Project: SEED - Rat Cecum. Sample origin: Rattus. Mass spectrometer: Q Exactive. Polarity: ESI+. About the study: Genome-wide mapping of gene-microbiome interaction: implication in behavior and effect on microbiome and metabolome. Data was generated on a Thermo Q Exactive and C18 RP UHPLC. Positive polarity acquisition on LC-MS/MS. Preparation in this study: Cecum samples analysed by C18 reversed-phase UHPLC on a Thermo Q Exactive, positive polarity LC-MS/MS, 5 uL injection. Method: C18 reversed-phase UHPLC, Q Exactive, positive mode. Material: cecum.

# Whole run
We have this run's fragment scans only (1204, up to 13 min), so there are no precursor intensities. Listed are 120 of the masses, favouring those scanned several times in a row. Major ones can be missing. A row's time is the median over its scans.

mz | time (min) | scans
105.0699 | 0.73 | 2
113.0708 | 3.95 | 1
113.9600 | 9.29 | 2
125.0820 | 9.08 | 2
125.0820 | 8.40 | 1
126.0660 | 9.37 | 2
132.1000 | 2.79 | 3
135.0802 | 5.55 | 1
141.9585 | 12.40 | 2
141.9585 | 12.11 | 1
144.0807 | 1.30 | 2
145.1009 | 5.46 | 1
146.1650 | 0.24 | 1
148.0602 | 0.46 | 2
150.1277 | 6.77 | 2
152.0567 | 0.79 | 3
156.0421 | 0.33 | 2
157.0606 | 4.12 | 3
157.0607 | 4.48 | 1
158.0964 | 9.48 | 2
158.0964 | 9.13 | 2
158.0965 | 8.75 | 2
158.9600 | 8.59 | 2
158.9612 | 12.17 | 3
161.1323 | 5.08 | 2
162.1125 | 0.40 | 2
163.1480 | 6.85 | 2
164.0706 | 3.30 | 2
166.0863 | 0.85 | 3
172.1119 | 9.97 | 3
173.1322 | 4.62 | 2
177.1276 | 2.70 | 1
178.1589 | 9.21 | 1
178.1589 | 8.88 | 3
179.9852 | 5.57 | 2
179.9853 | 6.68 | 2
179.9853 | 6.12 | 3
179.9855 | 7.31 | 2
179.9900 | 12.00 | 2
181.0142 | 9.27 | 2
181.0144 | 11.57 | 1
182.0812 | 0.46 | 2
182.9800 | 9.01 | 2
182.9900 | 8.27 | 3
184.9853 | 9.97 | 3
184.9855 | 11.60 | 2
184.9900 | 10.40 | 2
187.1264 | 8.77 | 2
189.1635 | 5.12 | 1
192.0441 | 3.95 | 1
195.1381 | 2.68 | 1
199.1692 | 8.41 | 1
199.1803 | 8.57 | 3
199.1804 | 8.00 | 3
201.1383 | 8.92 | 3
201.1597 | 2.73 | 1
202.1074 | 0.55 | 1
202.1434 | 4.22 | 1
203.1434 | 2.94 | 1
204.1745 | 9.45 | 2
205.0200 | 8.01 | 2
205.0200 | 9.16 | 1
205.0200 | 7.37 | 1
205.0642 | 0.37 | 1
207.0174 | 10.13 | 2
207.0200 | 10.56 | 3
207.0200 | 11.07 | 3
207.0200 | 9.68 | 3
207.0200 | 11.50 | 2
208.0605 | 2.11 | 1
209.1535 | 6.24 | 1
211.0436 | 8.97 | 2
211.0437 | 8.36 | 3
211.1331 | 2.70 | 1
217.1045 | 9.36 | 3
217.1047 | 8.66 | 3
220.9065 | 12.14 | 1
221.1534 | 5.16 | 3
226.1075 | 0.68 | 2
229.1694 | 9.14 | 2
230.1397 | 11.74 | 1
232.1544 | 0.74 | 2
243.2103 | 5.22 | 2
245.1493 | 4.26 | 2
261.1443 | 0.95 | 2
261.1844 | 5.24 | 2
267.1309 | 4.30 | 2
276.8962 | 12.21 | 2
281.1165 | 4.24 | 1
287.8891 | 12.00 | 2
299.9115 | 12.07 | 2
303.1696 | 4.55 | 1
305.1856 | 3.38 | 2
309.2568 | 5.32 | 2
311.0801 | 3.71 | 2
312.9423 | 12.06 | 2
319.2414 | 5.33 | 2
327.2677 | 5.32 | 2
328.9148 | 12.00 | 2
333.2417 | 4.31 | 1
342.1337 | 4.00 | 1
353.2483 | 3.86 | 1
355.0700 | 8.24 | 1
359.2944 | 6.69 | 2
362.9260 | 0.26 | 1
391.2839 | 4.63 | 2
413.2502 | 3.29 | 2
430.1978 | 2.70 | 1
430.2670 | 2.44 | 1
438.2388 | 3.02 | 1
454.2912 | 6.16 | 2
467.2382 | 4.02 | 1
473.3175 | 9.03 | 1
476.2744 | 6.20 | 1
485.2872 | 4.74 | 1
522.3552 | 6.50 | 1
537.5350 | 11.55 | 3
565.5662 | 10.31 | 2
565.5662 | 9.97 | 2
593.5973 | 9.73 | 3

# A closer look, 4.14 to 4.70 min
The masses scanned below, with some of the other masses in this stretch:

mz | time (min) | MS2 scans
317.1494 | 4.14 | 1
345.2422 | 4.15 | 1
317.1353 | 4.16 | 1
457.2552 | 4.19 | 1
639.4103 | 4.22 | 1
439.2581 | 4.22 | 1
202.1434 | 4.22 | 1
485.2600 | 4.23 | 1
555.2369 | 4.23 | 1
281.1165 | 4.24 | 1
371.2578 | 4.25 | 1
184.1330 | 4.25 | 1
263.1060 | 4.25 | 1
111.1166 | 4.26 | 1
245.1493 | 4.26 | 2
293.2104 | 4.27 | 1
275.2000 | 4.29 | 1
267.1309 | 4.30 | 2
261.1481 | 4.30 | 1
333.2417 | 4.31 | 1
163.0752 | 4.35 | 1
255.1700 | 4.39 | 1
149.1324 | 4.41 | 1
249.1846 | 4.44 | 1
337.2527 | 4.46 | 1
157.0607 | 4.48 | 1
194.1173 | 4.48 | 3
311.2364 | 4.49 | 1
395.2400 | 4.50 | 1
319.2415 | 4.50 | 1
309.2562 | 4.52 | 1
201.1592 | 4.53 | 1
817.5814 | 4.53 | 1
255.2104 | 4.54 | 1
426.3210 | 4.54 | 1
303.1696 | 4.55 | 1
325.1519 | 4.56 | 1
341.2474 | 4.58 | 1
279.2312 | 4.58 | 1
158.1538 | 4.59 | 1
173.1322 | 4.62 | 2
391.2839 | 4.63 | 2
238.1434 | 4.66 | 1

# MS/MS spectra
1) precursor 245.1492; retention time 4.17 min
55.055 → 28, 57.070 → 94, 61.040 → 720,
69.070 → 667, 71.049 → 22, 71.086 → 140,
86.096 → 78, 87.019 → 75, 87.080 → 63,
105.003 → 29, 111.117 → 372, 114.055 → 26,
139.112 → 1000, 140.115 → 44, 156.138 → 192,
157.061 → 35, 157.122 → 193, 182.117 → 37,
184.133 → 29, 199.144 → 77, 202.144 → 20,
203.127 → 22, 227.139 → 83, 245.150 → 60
Tentatively 2-(carbamoylcarbamoyl)-2-ethyl-3-methylhexanoic acid, CCCC(C)C(CC)(C(=O)O)C(=O)NC(N)=O (C11H20N2O4, [M+H]+). Class: Carboxylic acids and derivatives.
Peaks: m/z 57.070 C4H9+; m/z 69.070 C5H9+; m/z 71.086 C5H11+; m/z 86.096 C5H12N+; m/z 87.019 C2H3N2O2+; m/z 87.080 C5H11O+; m/z 111.117 C8H15+; m/z 139.112 C9H15O+; m/z 156.138 C9H18NO+ loss of C2H3NO3; m/z 157.122 C9H17O2+ loss of C2H4N2O2; m/z 199.144 C10H19N2O2+ loss of CH2O2; m/z 227.139 C11H19N2O3+ loss of H2O; m/z 245.150 precursor
Structure candidates for C11H20N2O4 [M+H]+, most likely first: 2-(carbamoylcarbamoyl)-2-ethyl-3-methylhexanoic acid, CCCC(C)C(CC)(C(=O)O)C(=O)NC(N)=O: 67%; none of these: 33%

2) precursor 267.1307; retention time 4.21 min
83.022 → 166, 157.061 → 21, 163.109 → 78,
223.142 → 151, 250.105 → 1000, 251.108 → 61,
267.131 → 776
Comes out with scan 1, and together they fit one molecule, C11H20N2O4, as [M+H]+ there and [M+Na]+ here. The ion is then C11H20N2NaO4+.
Peaks: m/z 163.109 C9H16NaO+; m/z 223.142 C10H20N2NaO2+ loss of CO2; m/z 250.105 C11H17NNaO4+ loss of NH3; m/z 267.131 precursor
Structure candidates for C11H20N2O4 [M+Na]+, most likely first: 2-(carbamoylcarbamoyl)-2-ethyl-3-methylhexanoic acid, CCCC(C)C(CC)(C(=O)O)C(=O)NC(N)=O: 25%; none of these: 75%

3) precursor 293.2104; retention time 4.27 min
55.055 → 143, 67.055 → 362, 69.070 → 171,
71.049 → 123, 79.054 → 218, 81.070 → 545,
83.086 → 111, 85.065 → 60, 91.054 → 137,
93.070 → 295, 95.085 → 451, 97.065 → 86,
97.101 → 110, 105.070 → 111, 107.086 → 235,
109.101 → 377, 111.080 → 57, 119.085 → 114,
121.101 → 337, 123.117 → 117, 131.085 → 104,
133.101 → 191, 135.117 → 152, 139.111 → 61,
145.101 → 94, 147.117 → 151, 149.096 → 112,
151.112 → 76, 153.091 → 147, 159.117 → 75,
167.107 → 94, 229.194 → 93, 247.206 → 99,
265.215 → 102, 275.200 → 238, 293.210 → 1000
Composition C18H29O3+; not identified further. Class: Fatty Acyls.
Peaks: m/z 55.055 C4H7+; m/z 67.055 C5H7+; m/z 69.070 C5H9+; m/z 71.049 C4H7O+; m/z 79.054 C6H7+; m/z 81.070 C6H9+; m/z 83.086 C6H11+; m/z 85.065 C5H9O+; m/z 91.054 C7H7+; m/z 93.070 C7H9+; m/z 95.085 C7H11+; m/z 97.065 C6H9O+; m/z 97.101 C7H13+; m/z 105.070 C8H9+; m/z 107.086 C8H11+; m/z 109.101 C8H13+; m/z 111.080 C7H11O+; m/z 119.085 C9H11+; m/z 121.101 C9H13+; m/z 123.117 C9H15+; m/z 131.085 C10H11+; m/z 133.101 C10H13+; m/z 135.117 C10H15+; m/z 139.111 C9H15O+; m/z 145.101 C11H13+; m/z 147.117 C11H15+; m/z 149.096 C10H13O+; m/z 151.112 C10H15O+; m/z 153.091 C9H13O2+; m/z 159.117 C12H15+; m/z 167.107 C10H15O2+; m/z 229.194 C17H25+ loss of CH2O2 + H2O; m/z 247.206 C17H27O+ loss of CH2O2; m/z 275.200 C18H27O2+ loss of H2O; m/z 293.210 precursor

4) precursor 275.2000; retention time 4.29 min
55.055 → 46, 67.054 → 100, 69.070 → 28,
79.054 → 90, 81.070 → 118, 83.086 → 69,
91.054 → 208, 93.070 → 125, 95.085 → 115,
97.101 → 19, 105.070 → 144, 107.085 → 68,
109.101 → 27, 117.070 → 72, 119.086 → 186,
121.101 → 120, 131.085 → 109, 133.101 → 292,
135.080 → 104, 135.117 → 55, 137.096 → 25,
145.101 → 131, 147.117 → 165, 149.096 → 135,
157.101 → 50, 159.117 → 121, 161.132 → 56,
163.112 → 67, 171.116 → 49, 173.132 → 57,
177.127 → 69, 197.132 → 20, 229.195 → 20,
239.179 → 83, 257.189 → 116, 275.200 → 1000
Composition C18H27O2+; not identified further.
Peaks: m/z 55.055 C4H7+; m/z 67.054 C5H7+; m/z 69.070 C5H9+; m/z 79.054 C6H7+; m/z 81.070 C6H9+; m/z 83.086 C6H11+; m/z 91.054 C7H7+; m/z 93.070 C7H9+; m/z 95.085 C7H11+; m/z 97.101 C7H13+; m/z 105.070 C8H9+; m/z 107.085 C8H11+; m/z 109.101 C8H13+; m/z 117.070 C9H9+; m/z 119.086 C9H11+; m/z 121.101 C9H13+; m/z 131.085 C10H11+; m/z 133.101 C10H13+; m/z 135.080 C9H11O+; m/z 135.117 C10H15+; m/z 137.096 C9H13O+; m/z 145.101 C11H13+; m/z 147.117 C11H15+; m/z 149.096 C10H13O+; m/z 157.101 C12H13+; m/z 159.117 C12H15+; m/z 161.132 C12H17+; m/z 163.112 C11H15O+; m/z 171.116 C13H15+; m/z 173.132 C13H17+; m/z 177.127 C12H17O+ loss of C6H10O; m/z 197.132 C15H17+; m/z 229.195 C17H25+ loss of CH2O2; m/z 239.179 C18H23+ loss of 2 H2O; m/z 257.189 C18H25O+ loss of H2O; m/z 275.200 precursor

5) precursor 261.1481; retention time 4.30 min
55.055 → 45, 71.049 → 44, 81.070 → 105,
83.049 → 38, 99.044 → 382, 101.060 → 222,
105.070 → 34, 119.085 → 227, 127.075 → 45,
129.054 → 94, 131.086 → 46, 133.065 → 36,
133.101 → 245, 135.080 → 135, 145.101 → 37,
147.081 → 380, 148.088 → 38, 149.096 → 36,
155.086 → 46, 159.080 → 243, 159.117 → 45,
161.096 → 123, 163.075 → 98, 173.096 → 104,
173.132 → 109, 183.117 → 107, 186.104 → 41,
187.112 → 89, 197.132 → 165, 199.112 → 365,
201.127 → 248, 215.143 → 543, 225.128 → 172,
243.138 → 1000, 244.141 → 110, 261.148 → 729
Ion C16H21O3+, likely [M+H]+ of C16H20O3; structure open.
Peaks: m/z 55.055 C4H7+; m/z 71.049 C4H7O+; m/z 81.070 C6H9+; m/z 99.044 C5H7O2+; m/z 101.060 C5H9O2+; m/z 119.085 C9H11+; m/z 127.075 C7H11O2+; m/z 129.054 C6H9O3+; m/z 131.086 C10H11+; m/z 133.101 C10H13+; m/z 135.080 C9H11O+; m/z 147.081 C10H11O+; m/z 155.086 C12H11+; m/z 159.080 C11H11O+; m/z 159.117 C12H15+; m/z 161.096 C11H13O+; m/z 163.075 C10H11O2+ loss of C6H10O; m/z 173.096 C12H13O+ loss of C4H8O2; m/z 173.132 C13H17+ loss of C3H4O3; m/z 183.117 C14H15+ loss of C2H6O3; m/z 187.112 C13H15O+ loss of C3H6O2; m/z 197.132 C15H17+ loss of CH2O2 + H2O; m/z 199.112 C14H15O+ loss of C2H6O2; m/z 201.127 C14H17O+ loss of C2H4O2; m/z 215.143 C15H19O+ loss of CH2O2; m/z 225.128 C16H17O+ loss of 2 H2O; m/z 243.138 C16H19O2+ loss of H2O; m/z 261.148 precursor
Structure candidates, most likely first: CC(O)C=CC1C=CC(=O)C1=CCCCCCC(=O)O as [M+H-H2O]+: 7%; CC=CCC1C=CC(=O)C1=CCC1CCCC(=O)O1 as [M+H]+: 5%; none of these: 88%

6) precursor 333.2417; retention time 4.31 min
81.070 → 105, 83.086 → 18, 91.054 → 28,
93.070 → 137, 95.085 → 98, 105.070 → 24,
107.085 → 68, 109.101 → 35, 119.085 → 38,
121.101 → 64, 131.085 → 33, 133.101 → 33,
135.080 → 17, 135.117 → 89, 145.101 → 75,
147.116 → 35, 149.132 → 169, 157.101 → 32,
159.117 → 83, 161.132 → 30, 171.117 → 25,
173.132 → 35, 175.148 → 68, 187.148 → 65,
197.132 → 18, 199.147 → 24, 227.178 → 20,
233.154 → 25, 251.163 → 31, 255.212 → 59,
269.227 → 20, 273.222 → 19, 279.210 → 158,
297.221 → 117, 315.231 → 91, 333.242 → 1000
Composition C21H33O3+; not identified further. Class: Steroids and steroid derivatives.
Peaks: m/z 81.070 C6H9+; m/z 83.086 C6H11+; m/z 91.054 C7H7+; m/z 93.070 C7H9+; m/z 95.085 C7H11+; m/z 105.070 C8H9+; m/z 107.085 C8H11+; m/z 109.101 C8H13+; m/z 119.085 C9H11+; m/z 121.101 C9H13+; m/z 131.085 C10H11+; m/z 133.101 C10H13+; m/z 135.080 C9H11O+; m/z 135.117 C10H15+; m/z 145.101 C11H13+; m/z 147.116 C11H15+; m/z 149.132 C11H17+; m/z 157.101 C12H13+; m/z 159.117 C12H15+; m/z 161.132 C12H17+; m/z 171.117 C13H15+; m/z 173.132 C13H17+; m/z 175.148 C13H19+; m/z 187.148 C14H19+; m/z 227.178 C17H23+; m/z 233.154 C15H21O2+; m/z 269.227 C20H29+ loss of CH2O2 + H2O; m/z 273.222 C19H29O+ loss of C2H4O2; m/z 279.210 C21H27+ loss of 3 H2O; m/z 297.221 C21H29O+ loss of 2 H2O; m/z 315.231 C21H31O2+ loss of H2O; m/z 333.242 precursor
Structure candidates for C21H32O3 [M+H]+, most likely first: 5beta-dihydrodeoxycorticosterone, CC12CCC(=O)CC1CCC1C2CCC2(C)C(C(=O)CO)CCC12: 24%; Alfaxalone, CC(=O)C1CCC2C3CCC4CC(O)CCC4(C)C3C(=O)CC12C: 11%; CC1CCC2C(C1)C(=O)CC1C2CCC2(C)C(C(=O)CO)CCC12: 4%; CC12CC3OC3CC1CCC1C2CCC2(C)C(C(=O)CO)CCC12: 3%; none of these: 58%

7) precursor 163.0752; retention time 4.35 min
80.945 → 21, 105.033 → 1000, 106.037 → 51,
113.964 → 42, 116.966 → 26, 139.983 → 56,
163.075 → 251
Composition C10H11O2+; not identified further.
Peaks: m/z 105.033 C7H5O+ loss of C3H6O; m/z 163.075 precursor
Structure candidates for C10H10O2 [M+H]+, most likely first: Allyl benzoate, C=CCOC(=O)c1ccccc1: 48%; Benzoylacetone, CC(=O)CC(=O)c1ccccc1: 17%; none of these: 35%

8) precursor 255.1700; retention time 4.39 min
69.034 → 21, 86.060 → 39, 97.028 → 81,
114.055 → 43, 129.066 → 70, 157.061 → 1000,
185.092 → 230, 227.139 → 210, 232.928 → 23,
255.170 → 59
Ion C13H23N2O3+, likely [M+H]+ of C13H22N2O3; structure open. Class: Diazines.
Peaks: m/z 97.028 C5H5O2+; m/z 114.055 C5H8NO2+; m/z 129.066 C5H9N2O2+; m/z 157.061 C6H9N2O3+ loss of C7H14; m/z 185.092 C8H13N2O3+ loss of C5H10; m/z 227.139 C11H19N2O3+ loss of C2H4; m/z 255.170 precursor
Structure candidates for C13H22N2O3 [M+H]+, most likely first: 1,5-diethyl-5-pentan-2-yl-1,3-diazinane-2,4,6-trione, CCCC(C)C1(CC)C(=O)NC(=O)N(CC)C1=O: 13%; 5,5-diethyl-1-pentan-3-yl-1,3-diazinane-2,4,6-trione, CCC(CC)N1C(=O)NC(=O)C(CC)(CC)C1=O: 4%; none of these: 83%

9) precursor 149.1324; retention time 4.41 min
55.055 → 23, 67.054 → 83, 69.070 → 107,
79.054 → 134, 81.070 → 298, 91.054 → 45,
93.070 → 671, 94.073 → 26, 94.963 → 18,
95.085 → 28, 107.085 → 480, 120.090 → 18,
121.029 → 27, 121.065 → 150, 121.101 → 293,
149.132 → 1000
Composition C11H17+; not identified further.
Peaks: m/z 67.054 C5H7+ loss of C6H10; m/z 69.070 C5H9+ loss of C6H8; m/z 79.054 C6H7+ loss of C5H10; m/z 81.070 C6H9+ loss of C5H8; m/z 91.054 C7H7+ loss of C4H10; m/z 93.070 C7H9+ loss of C4H8; m/z 95.085 C7H11+ loss of C4H6; m/z 107.085 C8H11+ loss of C3H6; m/z 121.101 C9H13+ loss of C2H4; m/z 149.132 precursor

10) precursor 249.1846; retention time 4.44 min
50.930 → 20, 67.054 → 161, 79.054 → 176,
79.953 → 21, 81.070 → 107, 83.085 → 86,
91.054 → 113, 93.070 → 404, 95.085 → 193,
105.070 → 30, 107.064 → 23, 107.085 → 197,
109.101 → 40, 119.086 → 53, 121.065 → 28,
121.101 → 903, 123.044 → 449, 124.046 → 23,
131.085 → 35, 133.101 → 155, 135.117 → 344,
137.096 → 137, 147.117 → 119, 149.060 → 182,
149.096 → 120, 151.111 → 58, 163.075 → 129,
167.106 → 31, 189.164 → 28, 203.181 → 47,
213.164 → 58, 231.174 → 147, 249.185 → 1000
Composition C16H25O2+; not identified further.
Peaks: m/z 67.054 C5H7+; m/z 79.054 C6H7+; m/z 81.070 C6H9+; m/z 83.085 C6H11+; m/z 91.054 C7H7+; m/z 93.070 C7H9+; m/z 95.085 C7H11+; m/z 107.085 C8H11+; m/z 109.101 C8H13+; m/z 119.086 C9H11+; m/z 121.101 C9H13+; m/z 123.044 C7H7O2+; m/z 133.101 C10H13+; m/z 135.117 C10H15+; m/z 137.096 C9H13O+; m/z 147.117 C11H15+; m/z 149.060 C9H9O2+; m/z 149.096 C10H13O+; m/z 151.111 C10H15O+ loss of C6H10O; m/z 163.075 C10H11O2+ loss of C6H14; m/z 213.164 C16H21+ loss of 2 H2O; m/z 231.174 C16H23O+ loss of H2O; m/z 249.185 precursor

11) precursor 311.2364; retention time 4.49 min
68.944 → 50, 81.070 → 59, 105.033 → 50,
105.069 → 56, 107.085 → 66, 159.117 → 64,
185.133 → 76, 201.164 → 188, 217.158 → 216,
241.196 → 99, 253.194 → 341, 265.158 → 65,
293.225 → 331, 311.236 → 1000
Composition C22H31O+; not identified further.
Peaks: m/z 81.070 C6H9+; m/z 105.033 C7H5O+; m/z 105.069 C8H9+; m/z 107.085 C8H11+; m/z 159.117 C12H15+; m/z 185.133 C14H17+; m/z 201.164 C15H21+; m/z 217.158 C15H21O+ loss of C7H10; m/z 241.196 C18H25+ loss of C4H6O; m/z 253.194 C19H25+ loss of C3H6O; m/z 293.225 C22H29+ loss of H2O; m/z 311.236 precursor

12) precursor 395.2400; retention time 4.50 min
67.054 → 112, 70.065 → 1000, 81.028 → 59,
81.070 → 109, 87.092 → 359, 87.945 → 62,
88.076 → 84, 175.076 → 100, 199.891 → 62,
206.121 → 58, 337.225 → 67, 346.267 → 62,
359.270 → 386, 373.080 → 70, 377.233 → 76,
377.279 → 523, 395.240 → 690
Fragments with one fitting formula: 88.076 C4H10NO+, 87.092 C4H11N2+, 81.070 C6H9+, 70.065 C4H8N+, 67.054 C5H7+. Possible markers: 70.065 (proline immonium). No formula scored well. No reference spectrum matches.

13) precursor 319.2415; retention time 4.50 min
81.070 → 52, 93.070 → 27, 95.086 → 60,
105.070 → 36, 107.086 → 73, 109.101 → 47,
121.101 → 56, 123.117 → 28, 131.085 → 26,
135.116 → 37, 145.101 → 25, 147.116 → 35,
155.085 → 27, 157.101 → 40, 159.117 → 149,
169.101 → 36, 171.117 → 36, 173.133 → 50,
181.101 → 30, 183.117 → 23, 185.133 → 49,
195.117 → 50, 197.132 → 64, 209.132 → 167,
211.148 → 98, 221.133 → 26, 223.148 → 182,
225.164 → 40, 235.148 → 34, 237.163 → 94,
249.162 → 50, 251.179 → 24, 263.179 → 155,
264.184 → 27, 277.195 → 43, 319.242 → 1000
Best ion formula, uncertain: C24H31+.
Peaks: m/z 81.070 C6H9+; m/z 93.070 C7H9+; m/z 95.086 C7H11+; m/z 105.070 C8H9+; m/z 107.086 C8H11+; m/z 109.101 C8H13+; m/z 121.101 C9H13+; m/z 123.117 C9H15+; m/z 131.085 C10H11+; m/z 135.116 C10H15+; m/z 145.101 C11H13+; m/z 147.116 C11H15+; m/z 155.085 C12H11+; m/z 157.101 C12H13+; m/z 159.117 C12H15+; m/z 169.101 C13H13+; m/z 171.117 C13H15+; m/z 173.133 C13H17+; m/z 181.101 C14H13+; m/z 183.117 C14H15+; m/z 185.133 C14H17+; m/z 195.117 C15H15+; m/z 197.132 C15H17+; m/z 209.132 C16H17+; m/z 211.148 C16H19+; m/z 221.133 C17H17+ loss of C7H14; m/z 223.148 C17H19+ loss of C7H12; m/z 225.164 C17H21+ loss of C7H10; m/z 235.148 C18H19+ loss of C6H12; m/z 237.163 C18H21+ loss of C6H10; m/z 251.179 C19H23+ loss of C5H8; m/z 263.179 C20H23+ loss of C4H8; m/z 277.195 C21H25+ loss of C3H6; m/z 319.242 precursor

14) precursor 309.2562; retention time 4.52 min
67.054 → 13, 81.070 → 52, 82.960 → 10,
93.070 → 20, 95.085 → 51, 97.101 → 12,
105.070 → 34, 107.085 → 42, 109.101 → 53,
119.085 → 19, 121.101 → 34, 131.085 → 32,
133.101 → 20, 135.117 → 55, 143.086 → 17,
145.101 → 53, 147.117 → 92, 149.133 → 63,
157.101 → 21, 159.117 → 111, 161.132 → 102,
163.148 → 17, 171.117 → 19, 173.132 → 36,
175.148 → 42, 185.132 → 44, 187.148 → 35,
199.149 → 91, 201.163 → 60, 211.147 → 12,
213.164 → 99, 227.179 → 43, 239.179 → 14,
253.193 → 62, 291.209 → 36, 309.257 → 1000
Best ion formula, uncertain: C23H33+. This ion alone may not settle the call.
Peaks: m/z 67.054 C5H7+; m/z 81.070 C6H9+; m/z 93.070 C7H9+; m/z 95.085 C7H11+; m/z 97.101 C7H13+; m/z 105.070 C8H9+; m/z 107.085 C8H11+; m/z 109.101 C8H13+; m/z 119.085 C9H11+; m/z 121.101 C9H13+; m/z 131.085 C10H11+; m/z 133.101 C10H13+; m/z 135.117 C10H15+; m/z 143.086 C11H11+; m/z 145.101 C11H13+; m/z 147.117 C11H15+; m/z 149.133 C11H17+; m/z 157.101 C12H13+; m/z 159.117 C12H15+; m/z 161.132 C12H17+; m/z 163.148 C12H19+; m/z 171.117 C13H15+; m/z 173.132 C13H17+; m/z 175.148 C13H19+; m/z 185.132 C14H17+; m/z 187.148 C14H19+; m/z 199.149 C15H19+; m/z 201.163 C15H21+; m/z 211.147 C16H19+ loss of C7H14; m/z 213.164 C16H21+ loss of C7H12; m/z 227.179 C17H23+ loss of C6H10; m/z 239.179 C18H23+ loss of C5H10; m/z 309.257 precursor

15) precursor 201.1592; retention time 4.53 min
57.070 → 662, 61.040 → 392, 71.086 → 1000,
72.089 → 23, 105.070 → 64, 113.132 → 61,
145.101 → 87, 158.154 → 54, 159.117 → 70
Ion C10H21N2O2+, likely [M+H]+ of C10H20N2O2; structure open.
Peaks: m/z 57.070 C4H9+; m/z 71.086 C5H11+; m/z 105.070 C8H9+; m/z 113.132 C8H17+ loss of C2H4N2O2; m/z 158.154 C9H20NO+ loss of HNCO

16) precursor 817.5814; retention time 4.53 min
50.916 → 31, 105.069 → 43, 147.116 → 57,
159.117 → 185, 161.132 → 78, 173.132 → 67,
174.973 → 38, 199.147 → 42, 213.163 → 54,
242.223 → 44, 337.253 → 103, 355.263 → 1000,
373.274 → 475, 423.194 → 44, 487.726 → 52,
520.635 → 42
Composition C48H81O10+; not identified further. Class: Steroids and steroid derivatives.
Peaks: m/z 105.069 C8H9+; m/z 147.116 C11H15+; m/z 159.117 C12H15+; m/z 161.132 C12H17+; m/z 173.132 C13H17+; m/z 199.147 C15H19+; m/z 213.163 C16H21+; m/z 337.253 C24H33O+; m/z 355.263 C24H35O2+; m/z 373.274 C24H37O3+; m/z 423.194 C29H27O3+

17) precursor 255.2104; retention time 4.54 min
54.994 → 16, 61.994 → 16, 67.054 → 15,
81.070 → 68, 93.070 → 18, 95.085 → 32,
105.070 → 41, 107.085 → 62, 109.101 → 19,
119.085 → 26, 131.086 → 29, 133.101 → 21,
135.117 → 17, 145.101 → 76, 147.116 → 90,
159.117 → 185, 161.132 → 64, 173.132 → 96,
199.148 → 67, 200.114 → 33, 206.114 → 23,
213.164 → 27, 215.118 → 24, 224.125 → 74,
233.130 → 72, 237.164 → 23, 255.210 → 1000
Composition C19H27+; not identified further. Class: Steroids and steroid derivatives.
Peaks: m/z 67.054 C5H7+; m/z 81.070 C6H9+; m/z 93.070 C7H9+; m/z 95.085 C7H11+; m/z 105.070 C8H9+; m/z 107.085 C8H11+; m/z 109.101 C8H13+; m/z 119.085 C9H11+; m/z 131.086 C10H11+; m/z 133.101 C10H13+; m/z 135.117 C10H15+; m/z 145.101 C11H13+; m/z 147.116 C11H15+; m/z 159.117 C12H15+ loss of C7H12; m/z 161.132 C12H17+ loss of C7H10; m/z 173.132 C13H17+ loss of C6H10; m/z 199.148 C15H19+ loss of C4H8; m/z 213.164 C16H21+ loss of C3H6; m/z 255.210 precursor

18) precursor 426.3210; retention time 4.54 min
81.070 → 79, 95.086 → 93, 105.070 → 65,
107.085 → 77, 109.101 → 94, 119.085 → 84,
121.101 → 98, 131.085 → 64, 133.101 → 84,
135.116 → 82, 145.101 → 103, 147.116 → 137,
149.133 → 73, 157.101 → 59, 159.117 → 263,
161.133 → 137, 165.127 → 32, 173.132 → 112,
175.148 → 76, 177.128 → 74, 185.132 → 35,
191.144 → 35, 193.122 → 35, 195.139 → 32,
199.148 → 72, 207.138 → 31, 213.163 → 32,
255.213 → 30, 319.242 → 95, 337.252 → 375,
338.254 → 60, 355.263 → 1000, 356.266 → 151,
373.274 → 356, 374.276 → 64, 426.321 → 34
Formula C24H40O5, ion [M+NH4]+. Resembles cholic acid (CC(CCC(=O)O)C1CCC2C3C(O)CC4CC(O)CCC4(C)C3CC(O)C12C) but not peak for peak; possibly an isomer. Compound class: Steroids and steroid derivatives.
Peaks: m/z 81.070 C6H9+; m/z 95.086 C7H11+; m/z 105.070 C8H9+; m/z 107.085 C8H11+; m/z 109.101 C8H13+; m/z 119.085 C9H11+; m/z 121.101 C9H13+; m/z 131.085 C10H11+; m/z 133.101 C10H13+; m/z 135.116 C10H15+; m/z 145.101 C11H13+; m/z 147.116 C11H15+; m/z 149.133 C11H17+; m/z 159.117 C12H15+; m/z 161.133 C12H17+; m/z 173.132 C13H17+; m/z 175.148 C13H19+; m/z 185.132 C14H17+; m/z 199.148 C15H19+; m/z 207.138 C13H19O2+; m/z 213.163 C16H21+; m/z 337.252 C24H33O+; m/z 355.263 C24H35O2+; m/z 373.274 C24H37O3+ loss of 2 H2O + NH3; m/z 426.321 precursor

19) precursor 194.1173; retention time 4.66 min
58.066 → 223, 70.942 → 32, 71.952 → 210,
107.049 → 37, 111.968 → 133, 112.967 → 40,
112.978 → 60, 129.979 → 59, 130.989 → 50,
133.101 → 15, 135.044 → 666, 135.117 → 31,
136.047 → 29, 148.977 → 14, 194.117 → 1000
Ion C11H16NO2+, likely [M]+ of C11H16NO2; structure open.
Peaks: m/z 58.066 C3H8N+; m/z 107.049 C7H7O+ loss of C4H9NO; m/z 135.044 C8H7O2+ loss of C3H9N; m/z 135.117 C10H15+ loss of CHNO2; m/z 194.117 precursor
Structure candidates for C11H16NO2 [M]+, most likely first: (4-carboxyphenyl)methyl-trimethylazanium, C[N+](C)(C)Cc1ccc(C(=O)O)cc1: 48%; (3-carboxyphenyl)methyl-trimethylazanium, C[N+](C)(C)Cc1cccc(C(=O)O)c1: 3%; none of these: 49%

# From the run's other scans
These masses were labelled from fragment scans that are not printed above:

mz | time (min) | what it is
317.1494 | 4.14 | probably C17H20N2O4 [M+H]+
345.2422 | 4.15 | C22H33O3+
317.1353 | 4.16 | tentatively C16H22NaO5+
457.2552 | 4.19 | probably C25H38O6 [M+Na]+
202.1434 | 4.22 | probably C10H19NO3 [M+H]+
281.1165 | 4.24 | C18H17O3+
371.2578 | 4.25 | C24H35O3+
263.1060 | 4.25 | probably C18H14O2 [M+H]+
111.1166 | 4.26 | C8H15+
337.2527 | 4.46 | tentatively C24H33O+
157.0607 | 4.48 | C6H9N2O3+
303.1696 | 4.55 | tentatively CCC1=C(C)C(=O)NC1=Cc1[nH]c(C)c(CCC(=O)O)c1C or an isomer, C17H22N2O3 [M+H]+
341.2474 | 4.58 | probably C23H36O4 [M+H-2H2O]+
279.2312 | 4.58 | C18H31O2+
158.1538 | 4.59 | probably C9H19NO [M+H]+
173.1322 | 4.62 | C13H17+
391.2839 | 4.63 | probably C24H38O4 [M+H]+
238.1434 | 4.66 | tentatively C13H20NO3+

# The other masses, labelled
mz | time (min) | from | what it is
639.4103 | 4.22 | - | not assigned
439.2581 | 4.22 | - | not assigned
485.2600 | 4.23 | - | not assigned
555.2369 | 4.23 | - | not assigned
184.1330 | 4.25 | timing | probably [M+H-H2O]+ of the molecule that gives 202.1434 (C10H19NO3)
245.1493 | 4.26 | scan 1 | tentatively 2-(carbamoylcarbamoyl)-2-ethyl-3-methylhexanoic acid, C11H20N2O4 [M+H]+
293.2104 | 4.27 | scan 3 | C18H29O3+
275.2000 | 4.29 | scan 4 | C18H27O2+
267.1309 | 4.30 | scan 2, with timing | probably [M+Na]+ of the molecule that gives 245.1493 (C11H20N2O4)
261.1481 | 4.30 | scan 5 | probably C16H20O3 [M+H]+
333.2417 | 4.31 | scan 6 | C21H33O3+
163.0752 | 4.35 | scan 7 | C10H11O2+
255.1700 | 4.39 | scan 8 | probably C13H22N2O3 [M+H]+
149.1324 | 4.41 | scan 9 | C11H17+
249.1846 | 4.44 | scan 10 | C16H25O2+
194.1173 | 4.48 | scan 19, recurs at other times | probably C11H16NO2 [M]+ (perhaps background, or a peak's tail)
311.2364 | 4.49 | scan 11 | C22H31O+
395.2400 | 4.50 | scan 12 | not assigned
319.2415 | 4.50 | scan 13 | tentatively C24H31+
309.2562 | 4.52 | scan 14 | tentatively C23H33+
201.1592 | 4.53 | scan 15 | probably C10H20N2O2 [M+H]+
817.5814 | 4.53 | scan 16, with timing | probably [2M+H]+ of the molecule that gives 426.3210 (tentatively cholic acid or an isomer)
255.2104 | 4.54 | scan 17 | C19H27+
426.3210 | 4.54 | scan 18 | tentatively cholic acid or an isomer, C24H40O5 [M+NH4]+
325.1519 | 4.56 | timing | probably [M+Na]+ of the molecule that gives 303.1696 (tentatively CCC1=C(C)C(=O)NC1=Cc1[nH]c(C)c(CCC(=O)O)c1C or an isomer)

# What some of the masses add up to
- At 4.22 min, 2 masses probably come from one molecule, C10H19NO3: 202.1434 [M+H]+ and 184.1330 [M+H-H2O]+.
- At 4.26 min, 2 masses probably come from one molecule, tentatively 2-(carbamoylcarbamoyl)-2-ethyl-3-methylhexanoic acid (C11H20N2O4): 245.1493 [M+H]+ and 267.1309 [M+Na]+.
- At 4.54 min, 2 masses probably come from one molecule, tentatively cholic acid or an isomer (C24H40O5): 426.3210 [M+NH4]+ and 817.5814 [2M+H]+.
- At 4.55 min, 2 masses probably come from one molecule, tentatively CCC1=C(C)C(=O)NC1=Cc1[nH]c(C)c(CCC(=O)O)c1C or an isomer (C17H22N2O3): 303.1696 [M+H]+ and 325.1519 [M+Na]+.